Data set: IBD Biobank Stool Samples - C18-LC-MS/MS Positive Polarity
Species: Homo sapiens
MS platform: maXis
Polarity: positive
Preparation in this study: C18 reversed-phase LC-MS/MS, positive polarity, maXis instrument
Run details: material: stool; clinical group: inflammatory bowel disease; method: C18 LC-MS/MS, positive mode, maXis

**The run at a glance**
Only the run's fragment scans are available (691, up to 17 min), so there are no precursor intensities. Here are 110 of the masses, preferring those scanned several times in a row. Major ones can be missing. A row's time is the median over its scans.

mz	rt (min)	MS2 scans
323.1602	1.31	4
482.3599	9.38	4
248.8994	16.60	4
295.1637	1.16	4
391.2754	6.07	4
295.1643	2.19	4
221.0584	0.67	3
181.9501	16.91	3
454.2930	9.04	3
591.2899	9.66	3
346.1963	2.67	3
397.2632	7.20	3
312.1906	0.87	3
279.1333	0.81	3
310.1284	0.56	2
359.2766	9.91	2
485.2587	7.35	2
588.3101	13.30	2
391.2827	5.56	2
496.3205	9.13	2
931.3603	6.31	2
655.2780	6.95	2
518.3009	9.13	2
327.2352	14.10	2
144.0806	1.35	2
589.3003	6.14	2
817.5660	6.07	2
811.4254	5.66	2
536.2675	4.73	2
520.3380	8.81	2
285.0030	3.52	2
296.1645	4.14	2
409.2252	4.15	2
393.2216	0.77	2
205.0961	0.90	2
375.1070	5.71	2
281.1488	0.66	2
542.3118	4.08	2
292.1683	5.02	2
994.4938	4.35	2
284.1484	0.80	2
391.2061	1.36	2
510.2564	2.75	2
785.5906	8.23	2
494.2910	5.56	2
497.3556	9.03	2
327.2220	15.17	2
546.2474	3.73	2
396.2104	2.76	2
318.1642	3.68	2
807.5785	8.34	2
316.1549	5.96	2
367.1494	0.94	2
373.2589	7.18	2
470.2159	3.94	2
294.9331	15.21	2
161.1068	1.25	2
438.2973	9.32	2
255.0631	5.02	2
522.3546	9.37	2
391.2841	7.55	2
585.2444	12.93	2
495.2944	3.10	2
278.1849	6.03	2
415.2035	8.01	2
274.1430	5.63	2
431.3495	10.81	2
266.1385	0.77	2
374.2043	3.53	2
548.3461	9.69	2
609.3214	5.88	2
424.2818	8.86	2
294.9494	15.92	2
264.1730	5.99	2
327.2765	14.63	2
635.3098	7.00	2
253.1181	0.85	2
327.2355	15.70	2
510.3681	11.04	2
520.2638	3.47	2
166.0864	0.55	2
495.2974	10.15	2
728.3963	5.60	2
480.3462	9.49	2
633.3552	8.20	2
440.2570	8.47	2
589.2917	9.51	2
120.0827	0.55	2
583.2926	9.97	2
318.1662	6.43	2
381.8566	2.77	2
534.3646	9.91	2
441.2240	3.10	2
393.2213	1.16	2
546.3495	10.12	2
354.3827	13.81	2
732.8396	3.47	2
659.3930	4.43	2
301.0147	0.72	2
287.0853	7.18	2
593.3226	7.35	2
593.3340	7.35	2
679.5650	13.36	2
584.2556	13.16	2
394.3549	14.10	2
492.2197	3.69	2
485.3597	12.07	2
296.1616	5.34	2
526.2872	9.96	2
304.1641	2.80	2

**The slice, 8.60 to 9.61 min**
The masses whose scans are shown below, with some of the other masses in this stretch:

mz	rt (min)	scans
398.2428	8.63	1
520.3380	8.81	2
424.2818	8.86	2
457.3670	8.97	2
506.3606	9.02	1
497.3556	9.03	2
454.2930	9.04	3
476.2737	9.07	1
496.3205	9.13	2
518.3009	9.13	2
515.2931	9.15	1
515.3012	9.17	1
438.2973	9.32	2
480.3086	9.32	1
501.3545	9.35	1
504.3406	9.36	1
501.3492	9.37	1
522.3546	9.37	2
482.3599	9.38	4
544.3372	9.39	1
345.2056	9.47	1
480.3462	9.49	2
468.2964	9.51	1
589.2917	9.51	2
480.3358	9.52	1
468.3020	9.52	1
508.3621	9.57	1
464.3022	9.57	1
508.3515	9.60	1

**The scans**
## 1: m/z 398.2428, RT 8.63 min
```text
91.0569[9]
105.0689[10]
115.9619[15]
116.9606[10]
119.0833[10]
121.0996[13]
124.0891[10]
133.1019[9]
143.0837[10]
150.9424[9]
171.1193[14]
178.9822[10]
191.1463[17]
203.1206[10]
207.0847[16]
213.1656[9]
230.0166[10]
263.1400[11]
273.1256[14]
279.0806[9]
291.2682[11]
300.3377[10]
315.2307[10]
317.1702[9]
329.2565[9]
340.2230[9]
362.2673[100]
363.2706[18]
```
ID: Small ions: 105.0689 C8H9+. No confident formula. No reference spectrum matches.

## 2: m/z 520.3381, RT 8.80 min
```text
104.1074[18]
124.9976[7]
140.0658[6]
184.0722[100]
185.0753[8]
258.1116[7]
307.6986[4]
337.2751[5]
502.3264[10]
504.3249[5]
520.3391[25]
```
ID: Lipid: LPC 18:2 (C26H50NO7P, [M+H]+).
Peaks:
  104.1074 C5H14NO+
  184.0722 C5H15NO4P+
  258.1116 C15H16NO3+
  502.3264 C26H49NO6P+
  520.3391 precursor

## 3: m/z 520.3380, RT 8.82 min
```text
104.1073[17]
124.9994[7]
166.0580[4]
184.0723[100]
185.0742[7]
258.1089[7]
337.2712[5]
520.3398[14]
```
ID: lysophosphatidylcholine; LPC 18:2; C26H50NO7P; [M+H]+.
Peaks:
  104.1073 C5H14NO+
  124.9994 C2H6O4P+
  184.0723 C5H15NO4P+
  258.1089 C8H21NO6P+
  337.2712 C21H37O3+

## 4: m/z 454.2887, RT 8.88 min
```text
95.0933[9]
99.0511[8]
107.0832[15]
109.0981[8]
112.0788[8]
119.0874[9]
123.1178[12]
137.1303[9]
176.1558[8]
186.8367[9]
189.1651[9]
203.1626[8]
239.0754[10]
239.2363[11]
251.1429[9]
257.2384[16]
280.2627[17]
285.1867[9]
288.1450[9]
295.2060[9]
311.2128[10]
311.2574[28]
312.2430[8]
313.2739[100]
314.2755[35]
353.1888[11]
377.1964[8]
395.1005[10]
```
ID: Ion formula probably C21H45NO7P+. This scan alone may not settle the call. Confidence 0.56.
Peaks:
  203.1626 C11H23O3+
  239.2363 C16H31O+
  280.2627 C18H34NO+
  311.2574 C19H35O3+
  313.2739 C19H37O3+

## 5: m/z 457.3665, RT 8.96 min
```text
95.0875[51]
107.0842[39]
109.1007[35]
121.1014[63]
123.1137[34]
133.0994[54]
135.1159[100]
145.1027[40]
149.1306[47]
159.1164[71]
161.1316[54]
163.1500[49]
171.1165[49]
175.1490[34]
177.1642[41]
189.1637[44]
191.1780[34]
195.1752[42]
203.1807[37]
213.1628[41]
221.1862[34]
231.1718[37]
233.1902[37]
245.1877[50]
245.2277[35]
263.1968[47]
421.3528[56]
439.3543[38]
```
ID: Ion formula C30H49O3+; adduct and structure open. Confidence 1.00.
Peaks:
  107.0842 C8H11+
  109.1007 C8H13+
  121.1014 C9H13+
  133.0994 C10H13+
  135.1159 C10H15+
  149.1306 C11H17+
  159.1164 C12H15+
  161.1316 C12H17+
  171.1165 C13H15+
  189.1637 C14H21+
  191.1780 C14H23+
  213.1628 C16H21+
  231.1718 C16H23O+
  233.1902 C16H25O+
  245.1877 C17H25O+
  439.3543 C30H47O2+

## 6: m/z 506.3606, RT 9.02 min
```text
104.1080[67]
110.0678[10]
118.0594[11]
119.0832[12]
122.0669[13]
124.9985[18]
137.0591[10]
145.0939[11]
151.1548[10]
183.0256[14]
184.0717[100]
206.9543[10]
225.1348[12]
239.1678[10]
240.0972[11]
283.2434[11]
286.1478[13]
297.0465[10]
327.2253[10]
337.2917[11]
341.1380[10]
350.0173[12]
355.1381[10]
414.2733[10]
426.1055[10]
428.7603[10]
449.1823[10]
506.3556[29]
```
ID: Ion formula C26H53NO6P+; adduct and structure open.

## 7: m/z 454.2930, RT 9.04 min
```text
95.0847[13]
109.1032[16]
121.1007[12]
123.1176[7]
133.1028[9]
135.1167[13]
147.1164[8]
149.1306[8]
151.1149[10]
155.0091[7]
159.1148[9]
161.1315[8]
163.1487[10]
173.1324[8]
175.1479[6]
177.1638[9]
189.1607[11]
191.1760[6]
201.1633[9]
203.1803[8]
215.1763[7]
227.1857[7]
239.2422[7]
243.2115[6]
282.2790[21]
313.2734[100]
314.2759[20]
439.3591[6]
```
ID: lysophosphatidylethanolamine; LPE 16:0; C21H44NO7P; [M+H]+.
Peaks:
  95.0847 C7H11+
  121.1007 C9H13+
  135.1167 C10H15+
  147.1164 C11H15+
  149.1306 C11H17+
  155.0091 C3H8O5P+
  159.1148 C12H15+
  161.1315 C12H17+
  173.1324 C13H17+
  175.1479 C13H19+
  177.1638 C13H21+
  201.1633 C15H21+
  282.2790 C18H36NO+
  313.2734 C19H37O3+

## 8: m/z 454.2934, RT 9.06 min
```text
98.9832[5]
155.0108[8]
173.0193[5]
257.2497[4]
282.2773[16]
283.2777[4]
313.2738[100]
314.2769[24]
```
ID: Fragments are those of a lysophosphatidylethanolamine. Mass fits LPE 16:0, C21H44NO7P, as [M+H]+.
Peaks:
  98.9832 H4O4P+
  173.0193 C3H10O6P+
  282.2773 C18H36NO+
  313.2738 C19H37O3+

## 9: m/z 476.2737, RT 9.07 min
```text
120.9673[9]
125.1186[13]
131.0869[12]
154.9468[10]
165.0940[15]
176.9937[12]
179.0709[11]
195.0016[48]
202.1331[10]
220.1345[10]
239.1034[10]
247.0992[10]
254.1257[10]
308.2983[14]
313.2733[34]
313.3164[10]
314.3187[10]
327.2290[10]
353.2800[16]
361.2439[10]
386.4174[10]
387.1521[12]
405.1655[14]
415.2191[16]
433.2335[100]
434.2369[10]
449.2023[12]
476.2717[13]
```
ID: Appears at about the same time as scan 7, and together they fit one molecule, C21H44NO7P, as [M+H]+ there and [M+Na]+ here. Tentatively the lipid LPE 16:0 (C21H44NO7P, [M+Na]+). Confidence 0.53.
Peaks:
  120.9673 C2H2O4P+
  195.0016 C3H9NaO6P+
  313.2733 C19H37O3+
  353.2800 C18H42O4P+
  415.2191 C19H37NaO6P+
  433.2335 C19H39NaO7P+
  476.2717 precursor

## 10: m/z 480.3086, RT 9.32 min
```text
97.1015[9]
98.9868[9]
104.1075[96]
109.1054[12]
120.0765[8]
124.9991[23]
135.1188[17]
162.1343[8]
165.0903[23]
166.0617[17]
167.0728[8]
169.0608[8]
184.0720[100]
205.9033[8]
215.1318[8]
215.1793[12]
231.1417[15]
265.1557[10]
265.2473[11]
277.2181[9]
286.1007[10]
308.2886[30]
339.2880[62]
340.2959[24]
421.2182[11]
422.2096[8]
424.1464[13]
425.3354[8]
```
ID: Ion formula C23H47NO7P+; adduct and structure open. Confidence 0.97.
Peaks:
  97.1015 C7H13+
  104.1075 C5H14NO+
  124.9991 C2H6O4P+
  165.0903 C10H13O2+
  166.0617 C5H13NO3P+
  169.0608 C5H14O4P+
  184.0720 C5H15NO4P+
  215.1793 C16H23+
  265.1557 C12H26O4P+
  339.2880 C21H39O3+

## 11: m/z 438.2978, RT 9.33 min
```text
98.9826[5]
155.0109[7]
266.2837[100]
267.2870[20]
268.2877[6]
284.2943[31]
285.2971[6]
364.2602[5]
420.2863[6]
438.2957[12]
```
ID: C21H44NO6P, [M+H]+: LPE O-16:1 or an isomer (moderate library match).
Peaks:
  98.9826 H4O4P+
  266.2837 C18H36N+
  284.2943 C18H38NO+
  364.2602 C18H39NO4P+
  420.2863 C21H43NO5P+
  438.2957 precursor

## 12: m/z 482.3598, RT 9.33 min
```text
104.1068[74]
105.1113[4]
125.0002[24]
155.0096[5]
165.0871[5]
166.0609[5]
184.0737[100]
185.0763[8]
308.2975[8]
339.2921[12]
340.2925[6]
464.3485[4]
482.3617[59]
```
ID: Probably LPC O-16:0, C24H52NO6P, as [M+H]+.

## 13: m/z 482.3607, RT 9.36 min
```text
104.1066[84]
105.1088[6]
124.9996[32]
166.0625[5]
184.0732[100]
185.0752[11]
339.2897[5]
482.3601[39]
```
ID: Probably LPC O-16:0, C24H52NO6P, as [M+H]+. Confidence 0.74.
Peaks:
  104.1066 C5H14NO+
  124.9996 C2H6O4P+
  166.0625 C5H13NO3P+
  184.0732 C5H15NO4P+
  339.2897 C21H39O3+
  482.3601 precursor

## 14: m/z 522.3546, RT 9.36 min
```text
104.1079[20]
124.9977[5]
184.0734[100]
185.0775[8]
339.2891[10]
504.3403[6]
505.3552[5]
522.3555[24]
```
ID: Ion formula C26H53NO7P+; adduct and structure open. This scan alone may not settle the call. Confidence 0.98.
Peaks:
  339.2891 C21H39O3+
  504.3403 C26H51NO6P+
  522.3555 precursor

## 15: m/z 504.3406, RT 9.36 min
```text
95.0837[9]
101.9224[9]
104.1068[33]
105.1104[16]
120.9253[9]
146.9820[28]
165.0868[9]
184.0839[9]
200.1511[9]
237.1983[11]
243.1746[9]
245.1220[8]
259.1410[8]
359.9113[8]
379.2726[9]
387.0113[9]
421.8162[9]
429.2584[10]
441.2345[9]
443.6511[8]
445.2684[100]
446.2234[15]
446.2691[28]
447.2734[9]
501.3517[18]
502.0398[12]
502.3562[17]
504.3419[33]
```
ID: Comes out with scan 12, and together they fit one molecule, C24H52NO6P, as [M+H]+ there and [M+Na]+ here. Tentatively the lipid LPC O-16:0 (C24H52NO6P, [M+Na]+). Confidence 0.59.
Peaks:
  104.1068 C5H14NO+
  146.9820 C2H5NaO4P+
  243.1746 C17H23O+
  259.1410 C11H25NaO3P+
  445.2684 C21H43NaO6P+
  504.3419 precursor

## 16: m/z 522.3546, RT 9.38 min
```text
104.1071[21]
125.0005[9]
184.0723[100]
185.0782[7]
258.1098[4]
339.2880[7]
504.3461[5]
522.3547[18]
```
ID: LPC 18:1, C26H52NO7P, [M+H]+; lysophosphatidylcholine by its class-specific fragments.
Peaks:
  104.1071 C5H14NO+
  184.0723 C5H15NO4P+
  339.2880 C21H39O3+
  522.3547 precursor

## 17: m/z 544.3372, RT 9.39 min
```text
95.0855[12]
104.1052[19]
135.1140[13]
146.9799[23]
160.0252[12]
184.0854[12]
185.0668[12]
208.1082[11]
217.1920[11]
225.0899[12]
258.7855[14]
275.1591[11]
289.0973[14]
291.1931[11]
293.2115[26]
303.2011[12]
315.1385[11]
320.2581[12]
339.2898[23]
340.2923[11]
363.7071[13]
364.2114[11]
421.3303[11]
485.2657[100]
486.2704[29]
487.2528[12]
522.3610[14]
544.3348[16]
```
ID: Elutes with scan 16, and together they fit one molecule, C26H52NO7P, as [M+H]+ there and [M+Na]+ here. That would make the ion C26H52NNaO7P+.

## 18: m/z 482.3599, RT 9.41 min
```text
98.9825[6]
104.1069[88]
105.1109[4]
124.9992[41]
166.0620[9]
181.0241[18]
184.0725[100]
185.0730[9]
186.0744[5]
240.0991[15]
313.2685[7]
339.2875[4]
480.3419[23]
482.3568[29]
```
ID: C24H52NO6P, [M+H]+: LPC O-16:0 or an isomer (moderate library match).
Peaks:
  104.1069 C5H14NO+
  124.9992 C2H6O4P+
  181.0241 C5H10O5P+
  184.0725 C5H15NO4P+
  482.3568 precursor

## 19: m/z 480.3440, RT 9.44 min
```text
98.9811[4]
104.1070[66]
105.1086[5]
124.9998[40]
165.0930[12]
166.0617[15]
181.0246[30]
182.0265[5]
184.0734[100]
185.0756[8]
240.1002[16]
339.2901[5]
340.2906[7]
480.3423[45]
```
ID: Ion C24H51NO6P+, likely [M+H]+ of C24H50NO6P; structure open. Confidence 0.96.
Peaks:
  104.1070 C5H14NO+
  124.9998 C2H6O4P+
  166.0617 C5H13NO3P+
  181.0246 C5H10O5P+
  339.2901 C21H39O3+
  480.3423 precursor

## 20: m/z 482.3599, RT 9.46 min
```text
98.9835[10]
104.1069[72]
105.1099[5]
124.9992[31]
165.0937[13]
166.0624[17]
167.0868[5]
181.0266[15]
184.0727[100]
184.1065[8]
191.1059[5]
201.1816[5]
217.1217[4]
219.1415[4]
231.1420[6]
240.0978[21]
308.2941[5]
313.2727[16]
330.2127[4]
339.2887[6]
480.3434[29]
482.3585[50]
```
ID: Probably LPC O-16:0, C24H52NO6P, as [M+H]+. Confidence 0.71.
Peaks:
  98.9835 H4O4P+
  104.1069 C5H14NO+
  124.9992 C2H6O4P+
  166.0624 C5H13NO3P+
  184.0727 C5H15NO4P+
  191.1059 C12H15O2+
  217.1217 C14H17O2+
  240.0978 C8H19NO5P+
  313.2727 C19H37O3+
  339.2887 C21H39O3+
  482.3585 precursor

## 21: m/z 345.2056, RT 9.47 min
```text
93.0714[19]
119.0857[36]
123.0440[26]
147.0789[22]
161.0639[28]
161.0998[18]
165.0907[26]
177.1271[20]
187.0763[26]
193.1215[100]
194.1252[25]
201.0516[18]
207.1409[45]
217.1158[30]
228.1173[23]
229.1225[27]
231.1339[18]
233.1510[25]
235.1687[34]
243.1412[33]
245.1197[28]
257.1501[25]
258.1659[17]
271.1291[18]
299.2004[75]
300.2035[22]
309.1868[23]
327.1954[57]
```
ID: Likely 11-Nor-9-carboxy-.DELTA.9-THC, CCCCCc1cc(O)c2c(c1)OC(C)(C)C1CCC(C(=O)O)=CC21 or a close isomer (C21H28O4, [M+H]+).

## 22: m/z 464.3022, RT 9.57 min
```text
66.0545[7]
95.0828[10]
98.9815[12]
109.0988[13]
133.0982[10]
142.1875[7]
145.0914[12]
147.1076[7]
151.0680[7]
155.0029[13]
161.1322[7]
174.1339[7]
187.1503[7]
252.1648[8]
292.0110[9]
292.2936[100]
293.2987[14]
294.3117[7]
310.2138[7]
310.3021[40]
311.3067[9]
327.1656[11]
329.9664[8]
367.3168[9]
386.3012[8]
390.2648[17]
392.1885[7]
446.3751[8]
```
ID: Small ions: 161.1322 C12H17+. No confident formula. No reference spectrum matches.

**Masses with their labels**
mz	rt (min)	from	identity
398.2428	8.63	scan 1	no label
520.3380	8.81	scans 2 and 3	LPC 18:2, C26H50NO7P [M+H]+
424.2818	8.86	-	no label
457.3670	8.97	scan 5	C30H49O3+
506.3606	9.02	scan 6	probably C26H53NO6P+
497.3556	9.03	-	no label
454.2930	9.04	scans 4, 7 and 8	LPE 16:0, C21H44NO7P [M+H]+
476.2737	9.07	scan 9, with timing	probably [M+Na]+ of the molecule that gives 454.2930 (LPE 16:0)
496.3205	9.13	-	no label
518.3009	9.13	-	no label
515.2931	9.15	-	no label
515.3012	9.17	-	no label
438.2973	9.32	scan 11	tentatively LPE O-16:1 or an isomer, C21H44NO6P [M+H]+
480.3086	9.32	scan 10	C23H47NO7P+
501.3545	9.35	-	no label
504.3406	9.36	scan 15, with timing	probably [M+Na]+ of the molecule that gives 482.3599 (likely LPC O-16:0)
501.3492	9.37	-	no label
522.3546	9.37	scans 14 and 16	LPC 18:1, C26H52NO7P [M+H]+
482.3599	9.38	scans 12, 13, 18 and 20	likely LPC O-16:0, C24H52NO6P [M+H]+
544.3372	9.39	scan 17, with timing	probably [M+Na]+ of the molecule that gives 522.3546 (LPC 18:1)
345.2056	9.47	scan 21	likely 11-Nor-9-carboxy-.DELTA.9-THC or an isomer, C21H28O4 [M+H]+
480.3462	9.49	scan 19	probably C24H50NO6P [M+H]+
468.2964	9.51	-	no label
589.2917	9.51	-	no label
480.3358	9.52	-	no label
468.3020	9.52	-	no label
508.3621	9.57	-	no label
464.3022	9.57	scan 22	no label
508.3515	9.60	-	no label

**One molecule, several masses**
- At 9.04 min, 2 masses probably come from one molecule, LPE 16:0 (C21H44NO7P): 454.2930 [M+H]+ and 476.2737 [M+Na]+.
- At 9.37 min, 2 masses probably come from one molecule, LPC 18:1 (C26H52NO7P): 522.3546 [M+H]+ and 544.3372 [M+Na]+.
- At 9.38 min, 2 masses probably come from one molecule, likely LPC O-16:0 (C24H52NO6P): 482.3599 [M+H]+ and 504.3406 [M+Na]+.